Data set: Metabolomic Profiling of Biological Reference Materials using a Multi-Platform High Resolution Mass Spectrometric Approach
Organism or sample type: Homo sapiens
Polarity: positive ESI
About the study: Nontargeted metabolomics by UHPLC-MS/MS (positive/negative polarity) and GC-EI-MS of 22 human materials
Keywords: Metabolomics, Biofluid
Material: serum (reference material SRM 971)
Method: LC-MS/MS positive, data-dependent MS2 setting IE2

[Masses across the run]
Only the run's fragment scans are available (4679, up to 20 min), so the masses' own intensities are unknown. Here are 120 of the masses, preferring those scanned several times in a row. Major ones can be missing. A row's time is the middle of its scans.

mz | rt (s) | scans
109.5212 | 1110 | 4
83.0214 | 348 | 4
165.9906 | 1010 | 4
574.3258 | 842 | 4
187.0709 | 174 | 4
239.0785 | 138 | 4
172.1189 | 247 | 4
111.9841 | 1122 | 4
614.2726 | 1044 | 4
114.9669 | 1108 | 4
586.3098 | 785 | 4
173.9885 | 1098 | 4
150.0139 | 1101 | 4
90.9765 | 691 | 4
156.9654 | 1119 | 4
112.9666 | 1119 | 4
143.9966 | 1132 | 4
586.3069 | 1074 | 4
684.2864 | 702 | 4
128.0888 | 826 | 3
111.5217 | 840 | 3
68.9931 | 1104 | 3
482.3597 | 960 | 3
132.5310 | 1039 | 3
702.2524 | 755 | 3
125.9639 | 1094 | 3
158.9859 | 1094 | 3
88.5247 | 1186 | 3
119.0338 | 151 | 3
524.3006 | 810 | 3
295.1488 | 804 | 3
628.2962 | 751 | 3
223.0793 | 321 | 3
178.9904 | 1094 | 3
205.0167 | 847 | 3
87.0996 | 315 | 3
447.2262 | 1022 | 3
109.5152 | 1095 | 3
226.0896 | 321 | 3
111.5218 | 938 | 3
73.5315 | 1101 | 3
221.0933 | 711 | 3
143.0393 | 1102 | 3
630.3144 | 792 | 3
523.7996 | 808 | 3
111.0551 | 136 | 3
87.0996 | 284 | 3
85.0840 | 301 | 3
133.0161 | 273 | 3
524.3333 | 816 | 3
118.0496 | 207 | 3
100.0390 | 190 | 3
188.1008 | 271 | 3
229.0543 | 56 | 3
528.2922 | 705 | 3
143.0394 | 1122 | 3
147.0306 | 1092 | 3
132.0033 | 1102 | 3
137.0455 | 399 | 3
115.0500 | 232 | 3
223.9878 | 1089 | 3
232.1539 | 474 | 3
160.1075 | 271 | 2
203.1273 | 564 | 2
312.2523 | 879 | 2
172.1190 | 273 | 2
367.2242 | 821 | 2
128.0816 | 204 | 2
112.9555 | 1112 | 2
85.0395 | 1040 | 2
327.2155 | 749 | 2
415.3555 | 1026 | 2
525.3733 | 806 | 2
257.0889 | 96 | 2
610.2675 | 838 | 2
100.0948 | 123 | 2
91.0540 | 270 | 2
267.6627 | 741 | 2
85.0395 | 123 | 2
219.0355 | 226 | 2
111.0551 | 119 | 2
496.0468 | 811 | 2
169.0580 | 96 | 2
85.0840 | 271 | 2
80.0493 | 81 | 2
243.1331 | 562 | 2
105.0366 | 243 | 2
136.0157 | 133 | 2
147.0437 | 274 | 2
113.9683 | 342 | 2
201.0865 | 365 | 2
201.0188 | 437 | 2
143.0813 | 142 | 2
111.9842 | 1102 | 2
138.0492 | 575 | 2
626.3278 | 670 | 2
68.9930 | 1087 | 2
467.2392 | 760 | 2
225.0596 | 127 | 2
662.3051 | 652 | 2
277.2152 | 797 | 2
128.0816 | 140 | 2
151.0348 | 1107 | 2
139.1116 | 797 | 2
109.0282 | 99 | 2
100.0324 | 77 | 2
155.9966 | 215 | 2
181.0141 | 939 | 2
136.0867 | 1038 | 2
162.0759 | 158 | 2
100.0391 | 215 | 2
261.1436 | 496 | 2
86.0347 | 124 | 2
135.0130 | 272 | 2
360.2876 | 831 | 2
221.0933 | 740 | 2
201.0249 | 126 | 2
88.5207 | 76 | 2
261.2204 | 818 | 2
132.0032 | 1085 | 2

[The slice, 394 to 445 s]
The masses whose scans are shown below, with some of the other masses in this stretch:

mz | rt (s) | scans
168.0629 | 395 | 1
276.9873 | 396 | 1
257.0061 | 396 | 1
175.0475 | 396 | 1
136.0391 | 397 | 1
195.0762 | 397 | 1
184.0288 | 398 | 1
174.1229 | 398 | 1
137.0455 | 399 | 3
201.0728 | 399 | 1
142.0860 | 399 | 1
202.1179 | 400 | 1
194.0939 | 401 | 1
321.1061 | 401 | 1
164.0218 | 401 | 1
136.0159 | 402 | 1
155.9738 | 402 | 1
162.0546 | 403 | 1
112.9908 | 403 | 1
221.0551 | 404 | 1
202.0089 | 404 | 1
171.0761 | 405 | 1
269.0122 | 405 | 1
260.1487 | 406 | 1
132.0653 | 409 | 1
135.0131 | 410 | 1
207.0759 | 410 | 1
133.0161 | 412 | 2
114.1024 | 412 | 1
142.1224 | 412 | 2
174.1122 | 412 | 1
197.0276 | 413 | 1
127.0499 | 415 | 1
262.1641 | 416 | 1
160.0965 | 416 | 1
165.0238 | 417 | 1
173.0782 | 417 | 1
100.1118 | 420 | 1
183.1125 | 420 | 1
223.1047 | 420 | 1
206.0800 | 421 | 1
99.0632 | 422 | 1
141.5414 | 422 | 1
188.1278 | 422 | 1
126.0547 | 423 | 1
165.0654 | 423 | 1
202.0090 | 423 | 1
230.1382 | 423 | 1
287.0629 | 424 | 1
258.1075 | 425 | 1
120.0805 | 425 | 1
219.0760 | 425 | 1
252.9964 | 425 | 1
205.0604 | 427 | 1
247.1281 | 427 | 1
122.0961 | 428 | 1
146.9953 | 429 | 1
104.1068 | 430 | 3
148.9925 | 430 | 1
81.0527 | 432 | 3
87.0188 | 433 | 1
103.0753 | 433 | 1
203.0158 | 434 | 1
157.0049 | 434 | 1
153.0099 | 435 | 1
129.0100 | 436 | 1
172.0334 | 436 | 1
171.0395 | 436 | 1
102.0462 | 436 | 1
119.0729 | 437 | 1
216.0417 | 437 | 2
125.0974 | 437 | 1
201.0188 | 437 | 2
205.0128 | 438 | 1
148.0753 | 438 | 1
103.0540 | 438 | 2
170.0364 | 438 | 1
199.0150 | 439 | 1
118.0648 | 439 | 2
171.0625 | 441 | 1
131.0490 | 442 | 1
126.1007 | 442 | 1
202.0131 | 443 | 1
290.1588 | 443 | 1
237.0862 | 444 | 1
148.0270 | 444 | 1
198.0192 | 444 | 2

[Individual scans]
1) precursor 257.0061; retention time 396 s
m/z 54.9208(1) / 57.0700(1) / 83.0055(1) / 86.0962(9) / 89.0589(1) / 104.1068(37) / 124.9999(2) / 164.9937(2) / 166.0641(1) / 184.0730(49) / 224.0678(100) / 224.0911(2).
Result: No confident formula. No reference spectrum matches.

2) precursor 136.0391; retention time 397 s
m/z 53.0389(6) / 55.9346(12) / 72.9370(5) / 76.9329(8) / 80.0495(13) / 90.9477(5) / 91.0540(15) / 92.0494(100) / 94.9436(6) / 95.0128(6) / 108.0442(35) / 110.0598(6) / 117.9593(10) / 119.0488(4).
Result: The ion is C7H6NO2+. Confidence 0.99.
Assigned peaks:
- 108.0442 C6H6NO+ loss of CO
- 95.0128 C5H3O2+ loss of C2H3N
- 92.0494 C6H6N+ loss of CO2
- 80.0495 C5H6N+ loss of C2O2
- 53.0389 C4H5+ loss of C3HNO2
Structure candidates for C7H5NO2 [M+H]+, most likely first:
- 0.13 1H-pyrano[3,2-b]pyrrol-5-one, O=c1ccc2[nH]ccc2o1
- 0.07 2H-pyrano[3,4-c]pyrrol-4-one, O=c1occc2c[nH]cc12
- 0.06 O=c1ccc2c[nH]cc2o1 (in silico)
- 0.05 1H-pyrano[4,3-b]pyrrol-4-one, O=c1occc2[nH]ccc12
- 0.69 something else

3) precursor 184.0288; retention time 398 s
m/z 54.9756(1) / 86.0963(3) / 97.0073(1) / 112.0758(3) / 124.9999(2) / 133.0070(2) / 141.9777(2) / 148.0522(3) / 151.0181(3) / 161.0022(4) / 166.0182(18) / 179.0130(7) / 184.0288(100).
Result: Best ion formula, uncertain: C6H12Cl2NO+. Another ion of the same compound would help confirm this.

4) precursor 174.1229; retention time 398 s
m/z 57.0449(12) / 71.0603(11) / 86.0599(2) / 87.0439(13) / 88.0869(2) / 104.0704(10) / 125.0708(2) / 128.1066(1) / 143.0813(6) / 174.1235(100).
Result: C7H16N3O2+; most likely C7H15N3O2 as [M+H]+. No structure assigned. Confidence 0.99. Likely class: Carboxylic acids and derivatives.
Assigned peaks:
- 174.1235 C7H16N3O2+ precursor
- 143.0813 C6H11N2O2+ loss of CH5N
- 125.0708 C6H9N2O+
- 104.0704 C4H10NO2+ loss of C3H6N2
- 88.0869 C3H10N3+ loss of C4H6O2
- 87.0439 C4H7O2+ loss of C3H9N3
- 86.0599 C4H8NO+ loss of C3H8N2O
- 71.0603 C3H7N2+
- 57.0449 C2H5N2+
Structure candidates for C7H15N3O2 [M+H]+, most likely first:
- 0.21 CN=C(NC)NCCCC(=O)O (in silico)
- 0.79 something else

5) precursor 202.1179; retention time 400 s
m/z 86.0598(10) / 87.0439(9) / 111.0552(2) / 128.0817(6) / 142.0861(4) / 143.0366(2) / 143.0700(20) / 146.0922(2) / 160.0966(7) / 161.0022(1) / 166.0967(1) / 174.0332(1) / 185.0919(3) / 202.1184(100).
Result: C8H16N3O3+; most likely C8H15N3O3 as [M+H]+. No structure assigned. Confidence 0.94.
Assigned peaks:
- 202.1184 C8H16N3O3+ precursor
- 185.0919 C8H13N2O3+ loss of NH3
- 166.0967 C8H12N3O+ loss of 2 H2O
- 160.0966 C7H14NO3+ loss of CH2N2
- 146.0922 C5H12N3O2+ loss of C3H4O
- 143.0700 C7H11O3+ loss of CH5N3
- 142.0861 C7H12NO2+ loss of CH4N2O
- 128.0817 C5H10N3O+ loss of C3H6O2
- 111.0552 C5H7N2O+ loss of C3H9NO2
- 87.0439 C4H7O2+
- 86.0598 C4H8NO+
Structure candidates for C8H15N3O3 [M+H]+, most likely first:
- 0.16 CC(=O)COC(=O)CCCN=C(N)N (in silico)
- 0.03 NC(N)=NCCCC(=O)OCC1CO1 (in silico)
- 0.03 NC(N)=NCCCC(=O)OCC=CO (in silico)
- 0.78 something else

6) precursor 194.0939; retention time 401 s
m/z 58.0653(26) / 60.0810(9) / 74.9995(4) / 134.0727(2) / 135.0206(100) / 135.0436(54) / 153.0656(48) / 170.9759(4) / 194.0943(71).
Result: Losses from the precursor: C3H9N to 135.0206. By mass alone: 153.0656 C7H9N2O2+, 60.0810 C3H10N+, 58.0653 C3H8N+. No confident formula. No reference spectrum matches.

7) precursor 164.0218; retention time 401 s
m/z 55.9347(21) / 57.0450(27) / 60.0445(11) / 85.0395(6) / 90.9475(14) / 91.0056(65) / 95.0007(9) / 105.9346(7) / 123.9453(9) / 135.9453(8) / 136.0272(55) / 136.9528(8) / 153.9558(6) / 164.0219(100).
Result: Best ion formula, uncertain: C4H7ClN3O2+. Another ion of the same compound would help confirm this. Confidence 0.86.
Assigned peaks:
- 164.0219 C4H7ClN3O2+ precursor
- 136.0272 C3H7ClN3O+ loss of CO
- 91.0056 C2H4ClN2+ loss of C2H3NO2
- 85.0395 C3H5N2O+ loss of CH2ClNO
- 60.0445 C2H6NO+
- 57.0450 C2H5N2+

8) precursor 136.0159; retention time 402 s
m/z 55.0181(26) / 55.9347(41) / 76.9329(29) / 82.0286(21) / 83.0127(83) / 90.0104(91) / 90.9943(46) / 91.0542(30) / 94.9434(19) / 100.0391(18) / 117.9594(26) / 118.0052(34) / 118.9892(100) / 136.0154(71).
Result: Losses from the precursor: NH3 to 118.9892, H2O to 118.0052, CH3NO to 90.9943, CH2O2 to 90.0104. By mass alone: 100.0391 C4H6NO2+, 83.0127 C4H3O2+, 55.0181 C3H3O+. Formula candidates: C3H7NO3P+ 0.43; C4H7ClNO2+ 0.16. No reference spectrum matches.

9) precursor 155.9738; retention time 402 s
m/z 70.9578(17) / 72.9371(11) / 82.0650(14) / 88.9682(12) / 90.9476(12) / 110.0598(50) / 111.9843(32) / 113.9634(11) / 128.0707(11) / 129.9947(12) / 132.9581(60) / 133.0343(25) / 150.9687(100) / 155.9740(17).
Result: Likely inorganic or metal-containing ion. Confidence 0.80.

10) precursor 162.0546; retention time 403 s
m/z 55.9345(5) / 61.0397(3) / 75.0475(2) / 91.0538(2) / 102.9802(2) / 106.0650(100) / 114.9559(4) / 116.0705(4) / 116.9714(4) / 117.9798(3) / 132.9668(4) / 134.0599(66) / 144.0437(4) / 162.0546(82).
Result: The ion is C9H8NO2+. Confidence 1.00.
Assigned peaks:
- 162.0546 C9H8NO2+ precursor
- 144.0437 C9H6NO+ loss of H2O
- 134.0599 C8H8NO+ loss of CO
- 106.0650 C7H8N+ loss of C2O2
Structure candidates for C9H7NO2 [M+H]+, most likely first:
- 0.41 1-Methylisatin, CN1C(=O)C(=O)c2ccccc21
- 0.03 Cn1c2occc2c2ccoc21
- 0.56 something else

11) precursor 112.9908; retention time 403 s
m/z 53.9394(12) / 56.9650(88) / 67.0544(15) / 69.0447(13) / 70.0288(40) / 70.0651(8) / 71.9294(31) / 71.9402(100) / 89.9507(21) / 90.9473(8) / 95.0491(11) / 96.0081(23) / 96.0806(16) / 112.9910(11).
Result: No confident formula. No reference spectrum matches.

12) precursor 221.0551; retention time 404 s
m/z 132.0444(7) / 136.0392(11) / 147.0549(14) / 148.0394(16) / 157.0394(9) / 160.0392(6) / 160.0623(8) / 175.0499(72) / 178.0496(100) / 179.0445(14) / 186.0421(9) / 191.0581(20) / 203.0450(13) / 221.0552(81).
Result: C10H9N2O4+; most likely C10H8N2O4 as [M+H]+. No structure assigned. Confidence 0.99.
Assigned peaks:
- 221.0552 C10H9N2O4+ precursor
- 203.0450 C10H7N2O3+ loss of H2O
- 179.0445 C8H7N2O3+ loss of C2H2O
- 178.0496 C9H8NO3+ loss of HNCO
- 175.0499 C9H7N2O2+ loss of CH2O2
- 160.0392 C9H6NO2+ loss of CH3NO2
- 157.0394 C9H5N2O+ loss of CH2O2 + H2O
- 148.0394 C8H6NO2+ loss of C2H3NO2
- 147.0549 C8H7N2O+ loss of C2H2O3
- 136.0392 C7H6NO2+ loss of C3H3NO2
- 132.0444 C8H6NO+ loss of C2H3NO3
Structure candidates for C10H8N2O4 [M+H]+, most likely first:
- 0.08 ON=Cc1ccc(-c2ccc(C=NO)o2)o1
- 0.03 N,8-dihydroxy-4-oxo-1H-quinoline-2-carboxamide, O=C(NO)c1cc(=O)c2cccc(O)c2[nH]1
- 0.89 something else

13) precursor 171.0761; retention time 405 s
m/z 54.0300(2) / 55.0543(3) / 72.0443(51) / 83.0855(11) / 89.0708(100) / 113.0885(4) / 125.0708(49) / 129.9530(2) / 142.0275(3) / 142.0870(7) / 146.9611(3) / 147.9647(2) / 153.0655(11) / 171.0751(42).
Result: [M+H]+ of C7H10N2O3; best candidate, uncertain: 1-methyl-5-imidazolelactic acid, Cn1cncc1CC(O)C(=O)O. Confidence 0.50.
Assigned peaks:
- 171.0751 C7H11N2O3+ precursor
- 153.0655 C7H9N2O2+ loss of H2O
- 125.0708 C6H9N2O+ loss of CH2O2
- 89.0708 C3H9N2O+ loss of C4H2O2
- 83.0855 C6H11+ loss of CN2O3
- 72.0443 C3H6NO+ loss of C4H5NO2
Structure candidates for C7H10N2O3 [M+H]+, most likely first:
- 0.50 1-methyl-5-imidazolelactic acid, Cn1cncc1CC(O)C(=O)O
- 0.50 something else

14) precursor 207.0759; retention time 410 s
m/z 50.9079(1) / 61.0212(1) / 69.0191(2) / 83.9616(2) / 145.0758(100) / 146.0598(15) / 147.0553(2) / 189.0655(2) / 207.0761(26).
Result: C10H11N2O3+; most likely C10H10N2O3 as [M+H]+. No structure assigned. Confidence 0.88.
Assigned peaks:
- 207.0761 C10H11N2O3+ precursor
- 146.0598 C9H8NO+ loss of CH3NO2
- 145.0758 C9H9N2+ loss of CH2O3

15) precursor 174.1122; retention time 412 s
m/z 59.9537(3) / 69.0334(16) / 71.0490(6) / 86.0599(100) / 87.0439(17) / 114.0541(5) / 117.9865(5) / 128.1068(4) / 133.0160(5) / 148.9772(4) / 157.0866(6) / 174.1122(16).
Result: C8H16NO3+; most likely C8H15NO3 as [M+H]+. No structure assigned. Confidence 0.91.
Assigned peaks:
- 174.1122 C8H16NO3+ precursor
- 157.0866 C8H13O3+ loss of NH3
- 114.0541 C5H8NO2+ loss of C3H8O
- 87.0439 C4H7O2+ loss of C4H9NO
- 86.0599 C4H8NO+ loss of C4H8O2
- 71.0490 C4H7O+
- 69.0334 C4H5O+

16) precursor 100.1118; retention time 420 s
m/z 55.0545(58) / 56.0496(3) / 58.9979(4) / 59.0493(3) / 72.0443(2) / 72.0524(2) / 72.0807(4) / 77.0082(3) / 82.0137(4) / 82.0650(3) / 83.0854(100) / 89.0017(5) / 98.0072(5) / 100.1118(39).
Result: The ion is C6H14N+. Confidence 1.00.
Assigned peaks:
- 100.1118 C6H14N+ precursor
- 83.0854 C6H11+ loss of NH3
- 55.0545 C4H7+ loss of C2H7N

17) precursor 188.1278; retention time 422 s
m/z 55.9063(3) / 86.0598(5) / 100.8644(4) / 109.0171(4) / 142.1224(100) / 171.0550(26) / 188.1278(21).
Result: C9H18NO3+; most likely C9H17NO3 as [M+H]+. No structure assigned. Confidence 0.96.
Assigned peaks:
- 188.1278 C9H18NO3+ precursor
- 142.1224 C8H16NO+ loss of CH2O2
- 86.0598 C4H8NO+

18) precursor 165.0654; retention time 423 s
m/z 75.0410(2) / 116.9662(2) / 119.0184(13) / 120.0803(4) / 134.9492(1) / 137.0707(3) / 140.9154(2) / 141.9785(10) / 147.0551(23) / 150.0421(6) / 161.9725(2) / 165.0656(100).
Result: The ion is C8H9N2O2+. Confidence 0.98.
Assigned peaks:
- 165.0656 C8H9N2O2+ precursor
- 150.0421 C7H6N2O2+•
- 147.0551 C8H7N2O+ loss of H2O
- 137.0707 C7H9N2O+ loss of CO

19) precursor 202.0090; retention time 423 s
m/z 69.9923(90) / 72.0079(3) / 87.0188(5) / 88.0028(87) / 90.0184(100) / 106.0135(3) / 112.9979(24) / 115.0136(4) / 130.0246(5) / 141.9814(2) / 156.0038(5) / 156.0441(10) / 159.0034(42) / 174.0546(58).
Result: The ion is C5H4N3O6+. Confidence 0.99.
Assigned peaks:
- 159.0034 C4H3N2O5+ loss of HNCO
- 156.0038 C4H2N3O4+ loss of CH2O2
- 130.0246 C3H4N3O3+ loss of C2O3
- 112.9979 C3HN2O3+ loss of C2H3NO3
- 90.0184 C2H4NO3+
- 88.0028 C2H2NO3+
- 87.0188 C2H3N2O2+
- 69.9923 C2NO2+

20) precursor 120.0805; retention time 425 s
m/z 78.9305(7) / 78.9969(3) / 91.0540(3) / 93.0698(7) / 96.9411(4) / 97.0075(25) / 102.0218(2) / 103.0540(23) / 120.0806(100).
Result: The ion is C8H10N+.

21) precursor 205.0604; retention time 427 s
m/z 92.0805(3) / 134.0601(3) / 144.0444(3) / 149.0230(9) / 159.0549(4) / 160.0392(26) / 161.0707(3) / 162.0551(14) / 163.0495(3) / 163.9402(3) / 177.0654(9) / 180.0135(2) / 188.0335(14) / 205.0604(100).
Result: C10H9N2O3+; most likely C10H8N2O3 as [M+H]+. No structure assigned. Confidence 0.71.
Assigned peaks:
- 205.0604 C10H9N2O3+ precursor
- 188.0335 C10H6NO3+ loss of NH3
- 177.0654 C9H9N2O2+ loss of CO
- 163.0495 C8H7N2O2+ loss of C2H2O
- 162.0551 C9H8NO2+ loss of HNCO
- 161.0707 C9H9N2O+ loss of CO2
- 160.0392 C9H6NO2+ loss of CH3NO
- 159.0549 C9H7N2O+ loss of CH2O2
- 149.0230 C8H5O3+ loss of C2H4N2
- 144.0444 C9H6NO+ loss of CH3NO2
- 134.0601 C8H8NO+ loss of C2HNO2

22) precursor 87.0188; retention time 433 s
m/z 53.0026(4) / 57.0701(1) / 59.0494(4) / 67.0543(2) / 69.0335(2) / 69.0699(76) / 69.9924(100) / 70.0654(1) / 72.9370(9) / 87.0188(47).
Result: The ion is C2H3N2O2+. May be an in-source fragment. Confidence 0.98.
Assigned peaks:
- 87.0188 C2H3N2O2+ precursor
- 69.9924 C2NO2+ loss of NH3

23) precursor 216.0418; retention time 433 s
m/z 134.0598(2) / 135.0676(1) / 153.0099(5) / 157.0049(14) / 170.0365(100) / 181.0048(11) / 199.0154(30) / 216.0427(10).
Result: Neutral formula C9H10ClNO3 ([M+H]+); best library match 3-Chlorotyrosine, SMILES C(N)(Cc1ccc(O)c(Cl)c1)C(=O)O. Belongs to Organic acids and derivatives > Carboxylic acids and derivatives.
Assigned peaks:
- 216.0427 C9H11ClNO3+ precursor
- 199.0154 C9H8ClO3+ loss of NH3
- 181.0048 C9H6ClO2+ loss of H2O + NH3
- 170.0365 C8H9ClNO+ loss of CH2O2
- 157.0049 C7H6ClO2+ loss of C2H5NO
- 153.0099 C8H6ClO+ loss of CH5NO2
- 134.0598 C8H8NO+ loss of CH3ClO2

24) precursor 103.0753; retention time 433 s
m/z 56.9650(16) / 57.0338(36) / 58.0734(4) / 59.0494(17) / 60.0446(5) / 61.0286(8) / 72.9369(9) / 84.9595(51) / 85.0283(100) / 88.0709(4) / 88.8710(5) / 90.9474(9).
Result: C5H11O2+; most likely C5H10O2 as [M+H]+. No structure assigned.

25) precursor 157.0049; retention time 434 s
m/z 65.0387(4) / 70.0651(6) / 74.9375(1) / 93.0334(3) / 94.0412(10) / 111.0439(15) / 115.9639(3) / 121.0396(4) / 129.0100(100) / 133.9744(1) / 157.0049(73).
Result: The ion is C7H6ClO2+. May be an in-source fragment. Confidence 0.99.
Assigned peaks:
- 157.0049 C7H6ClO2+ precursor
- 129.0100 C6H6ClO+ loss of CO
- 94.0412 C6H6O+•
- 65.0387 C5H5+ loss of C2HClO2

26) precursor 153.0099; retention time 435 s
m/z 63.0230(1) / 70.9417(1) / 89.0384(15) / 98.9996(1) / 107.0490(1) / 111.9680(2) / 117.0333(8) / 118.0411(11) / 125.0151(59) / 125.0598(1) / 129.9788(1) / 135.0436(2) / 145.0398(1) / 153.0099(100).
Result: The ion is C8H6ClO+. Confidence 0.99.
Assigned peaks:
- 153.0099 C8H6ClO+ precursor
- 125.0151 C7H6Cl+ loss of CO
- 118.0411 C8H6O+•
- 117.0333 C8H5O+ loss of HCl
- 89.0384 C7H5+ loss of CHClO

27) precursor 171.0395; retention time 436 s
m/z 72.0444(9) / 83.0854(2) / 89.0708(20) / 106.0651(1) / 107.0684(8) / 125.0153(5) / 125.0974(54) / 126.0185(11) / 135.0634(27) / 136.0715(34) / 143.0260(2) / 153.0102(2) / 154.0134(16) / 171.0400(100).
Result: The ion is C8H9ClNO+. What was isolated is the M+1 isotope of that ion.

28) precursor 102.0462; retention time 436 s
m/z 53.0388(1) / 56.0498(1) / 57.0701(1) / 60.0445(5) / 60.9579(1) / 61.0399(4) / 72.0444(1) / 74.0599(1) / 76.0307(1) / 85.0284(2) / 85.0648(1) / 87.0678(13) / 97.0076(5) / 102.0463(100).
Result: By mass alone: 53.0388 C4H5+. No confident formula. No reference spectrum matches.

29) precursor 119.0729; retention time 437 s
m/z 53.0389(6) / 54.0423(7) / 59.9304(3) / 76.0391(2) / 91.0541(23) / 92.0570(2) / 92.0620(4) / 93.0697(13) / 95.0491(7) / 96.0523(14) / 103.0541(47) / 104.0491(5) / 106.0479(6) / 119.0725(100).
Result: By mass alone: 104.0491 C7H6N+, 103.0541 C8H7+, 91.0541 C7H7+, 53.0389 C4H5+. No confident formula. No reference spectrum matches.

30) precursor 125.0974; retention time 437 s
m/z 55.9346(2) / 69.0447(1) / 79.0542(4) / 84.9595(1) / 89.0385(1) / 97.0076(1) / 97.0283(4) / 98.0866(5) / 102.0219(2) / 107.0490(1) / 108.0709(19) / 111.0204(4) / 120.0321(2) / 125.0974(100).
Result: Losses from the precursor: NH3 to 108.0709, HCN to 98.0866. By mass alone: 79.0542 C6H7+. No confident formula. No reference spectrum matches.

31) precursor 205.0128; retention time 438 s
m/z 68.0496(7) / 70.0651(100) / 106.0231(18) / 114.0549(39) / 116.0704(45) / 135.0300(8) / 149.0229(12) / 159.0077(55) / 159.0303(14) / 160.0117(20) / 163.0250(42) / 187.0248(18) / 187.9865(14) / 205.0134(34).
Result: Losses from the precursor: NH3 to 187.9865, CH2O2 to 159.0077. No confident formula. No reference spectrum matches.

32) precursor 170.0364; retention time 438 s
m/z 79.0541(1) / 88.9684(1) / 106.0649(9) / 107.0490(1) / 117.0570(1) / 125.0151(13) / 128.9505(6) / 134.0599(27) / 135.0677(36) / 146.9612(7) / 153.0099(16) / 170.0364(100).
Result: The ion is C8H9ClNO+. May be an in-source fragment. Confidence 1.00.
Assigned peaks:
- 170.0364 C8H9ClNO+ precursor
- 153.0099 C8H6ClO+ loss of NH3
- 135.0677 C8H9NO+•
- 134.0599 C8H8NO+ loss of HCl
- 125.0151 C7H6Cl+ loss of CH3NO
- 106.0649 C7H8N+ loss of CHClO

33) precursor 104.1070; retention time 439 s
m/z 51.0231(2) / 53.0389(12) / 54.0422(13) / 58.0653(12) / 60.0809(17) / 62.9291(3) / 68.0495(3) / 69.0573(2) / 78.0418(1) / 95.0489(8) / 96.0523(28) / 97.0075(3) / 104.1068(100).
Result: The ion is C5H14NO+.

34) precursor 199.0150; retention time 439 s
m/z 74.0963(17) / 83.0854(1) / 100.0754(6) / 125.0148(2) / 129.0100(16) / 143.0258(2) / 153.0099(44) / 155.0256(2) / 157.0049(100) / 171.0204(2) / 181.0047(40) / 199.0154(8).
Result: Comes out with scan 23, and together they fit one molecule, C9H10ClNO3, as [M+H]+ there and [M+H-NH3]+ here. The ion is then C9H8ClO3+.
Assigned peaks:
- 199.0154 C9H8ClO3+ precursor
- 181.0047 C9H6ClO2+ loss of H2O
- 157.0049 C7H6ClO2+ loss of C2H2O
- 153.0099 C8H6ClO+ loss of CH2O2
- 129.0100 C6H6ClO+ loss of C3H2O2

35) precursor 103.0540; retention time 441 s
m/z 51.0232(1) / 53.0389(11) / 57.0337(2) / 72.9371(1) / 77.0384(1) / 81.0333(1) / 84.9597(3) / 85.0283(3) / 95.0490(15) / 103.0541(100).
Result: The ion is C8H7+. May be an in-source fragment.

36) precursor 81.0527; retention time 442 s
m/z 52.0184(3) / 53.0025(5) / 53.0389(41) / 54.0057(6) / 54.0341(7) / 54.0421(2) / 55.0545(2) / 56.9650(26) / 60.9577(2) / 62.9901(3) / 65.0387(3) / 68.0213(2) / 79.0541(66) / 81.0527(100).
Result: No confident formula. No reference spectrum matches.

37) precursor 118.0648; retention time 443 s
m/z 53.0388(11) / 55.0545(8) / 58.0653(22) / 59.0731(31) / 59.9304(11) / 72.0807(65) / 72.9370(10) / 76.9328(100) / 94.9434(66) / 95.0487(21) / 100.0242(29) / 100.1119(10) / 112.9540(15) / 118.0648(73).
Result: The ion is C8H8N+.

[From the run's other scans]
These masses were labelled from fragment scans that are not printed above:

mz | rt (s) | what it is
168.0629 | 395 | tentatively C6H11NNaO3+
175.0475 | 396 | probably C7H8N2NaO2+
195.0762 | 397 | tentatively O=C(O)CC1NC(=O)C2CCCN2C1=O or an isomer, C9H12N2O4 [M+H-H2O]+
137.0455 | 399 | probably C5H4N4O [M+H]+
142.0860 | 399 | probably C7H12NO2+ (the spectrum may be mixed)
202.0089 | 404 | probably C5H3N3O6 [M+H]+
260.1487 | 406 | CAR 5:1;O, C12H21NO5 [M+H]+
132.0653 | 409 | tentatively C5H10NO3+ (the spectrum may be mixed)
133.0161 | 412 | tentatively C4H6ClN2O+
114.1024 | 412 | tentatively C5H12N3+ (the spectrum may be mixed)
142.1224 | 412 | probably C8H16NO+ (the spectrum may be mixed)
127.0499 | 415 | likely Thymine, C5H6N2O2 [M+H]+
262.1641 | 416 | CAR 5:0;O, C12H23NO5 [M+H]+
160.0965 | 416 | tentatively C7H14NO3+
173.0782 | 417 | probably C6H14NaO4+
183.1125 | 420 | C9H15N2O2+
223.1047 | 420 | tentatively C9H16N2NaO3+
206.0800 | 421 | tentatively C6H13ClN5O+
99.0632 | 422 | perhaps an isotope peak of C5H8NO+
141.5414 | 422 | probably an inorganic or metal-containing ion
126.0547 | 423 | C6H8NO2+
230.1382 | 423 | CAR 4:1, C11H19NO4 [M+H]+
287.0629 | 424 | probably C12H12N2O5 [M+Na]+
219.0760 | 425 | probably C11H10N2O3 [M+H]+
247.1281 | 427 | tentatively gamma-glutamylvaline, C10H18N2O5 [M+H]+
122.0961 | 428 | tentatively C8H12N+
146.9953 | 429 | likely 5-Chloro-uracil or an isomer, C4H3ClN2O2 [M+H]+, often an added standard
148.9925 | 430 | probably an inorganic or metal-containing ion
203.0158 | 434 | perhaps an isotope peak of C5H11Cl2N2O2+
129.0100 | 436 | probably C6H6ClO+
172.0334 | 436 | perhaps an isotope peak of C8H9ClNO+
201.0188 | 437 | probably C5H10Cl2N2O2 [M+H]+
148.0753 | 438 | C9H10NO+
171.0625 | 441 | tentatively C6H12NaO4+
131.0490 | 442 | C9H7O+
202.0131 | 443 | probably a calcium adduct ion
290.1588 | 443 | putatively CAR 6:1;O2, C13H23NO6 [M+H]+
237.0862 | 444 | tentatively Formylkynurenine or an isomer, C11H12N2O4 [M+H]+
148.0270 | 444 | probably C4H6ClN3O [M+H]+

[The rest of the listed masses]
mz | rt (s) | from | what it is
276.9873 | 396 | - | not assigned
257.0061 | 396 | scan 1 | not assigned
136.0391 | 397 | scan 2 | C7H6NO2+
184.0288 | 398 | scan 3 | tentatively C6H12Cl2NO+
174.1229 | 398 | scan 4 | probably C7H15N3O2 [M+H]+
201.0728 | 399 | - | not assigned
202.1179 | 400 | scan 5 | probably C8H15N3O3 [M+H]+
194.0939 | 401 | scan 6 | not assigned
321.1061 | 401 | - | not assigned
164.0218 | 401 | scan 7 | tentatively C4H7ClN3O2+
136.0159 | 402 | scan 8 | not assigned
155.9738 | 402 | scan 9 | probably an inorganic or metal-containing ion
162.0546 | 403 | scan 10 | C9H8NO2+
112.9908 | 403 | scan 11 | not assigned
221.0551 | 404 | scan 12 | probably C10H8N2O4 [M+H]+
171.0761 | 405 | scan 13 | tentatively 1-methyl-5-imidazolelactic acid, C7H10N2O3 [M+H]+
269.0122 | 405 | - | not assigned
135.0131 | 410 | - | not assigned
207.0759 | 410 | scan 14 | probably C10H10N2O3 [M+H]+
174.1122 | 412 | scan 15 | probably C8H15NO3 [M+H]+
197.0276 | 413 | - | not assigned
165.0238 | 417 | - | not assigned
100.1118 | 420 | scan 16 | C6H14N+
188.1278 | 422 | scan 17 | probably C9H17NO3 [M+H]+
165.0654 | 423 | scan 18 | C8H9N2O2+
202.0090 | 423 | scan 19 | C5H4N3O6+
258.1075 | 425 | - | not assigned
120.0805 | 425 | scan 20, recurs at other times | probably C8H10N+ (perhaps background, or a peak's tail)
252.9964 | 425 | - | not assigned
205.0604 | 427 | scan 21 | probably C10H8N2O3 [M+H]+
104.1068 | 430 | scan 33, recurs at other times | probably C5H14NO+ (perhaps background, or a peak's tail)
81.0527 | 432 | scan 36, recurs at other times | not assigned (perhaps background, or a peak's tail)
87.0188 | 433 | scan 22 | C2H3N2O2+
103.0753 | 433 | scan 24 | probably C5H10O2 [M+H]+
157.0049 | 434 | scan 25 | C7H6ClO2+
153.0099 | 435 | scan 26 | C8H6ClO+
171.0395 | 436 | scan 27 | perhaps an isotope peak of C8H9ClNO+
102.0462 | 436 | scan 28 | not assigned
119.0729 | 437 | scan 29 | not assigned
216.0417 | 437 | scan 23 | putatively 3-Chlorotyrosine, C9H10ClNO3 [M+H]+
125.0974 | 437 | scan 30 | not assigned
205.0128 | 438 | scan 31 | not assigned
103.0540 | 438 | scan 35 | probably C8H7+
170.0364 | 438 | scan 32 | C8H9ClNO+
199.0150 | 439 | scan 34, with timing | probably [M+H-NH3]+ of the molecule that gives 216.0417 (putatively 3-Chlorotyrosine)
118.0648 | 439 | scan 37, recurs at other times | probably C8H8N+ (perhaps background, or a peak's tail)
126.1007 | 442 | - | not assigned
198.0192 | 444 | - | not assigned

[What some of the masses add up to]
- At 437 s, 2 masses probably come from one molecule, putatively 3-Chlorotyrosine (C9H10ClNO3): 216.0417 [M+H]+ and 199.0150 [M+H-NH3]+.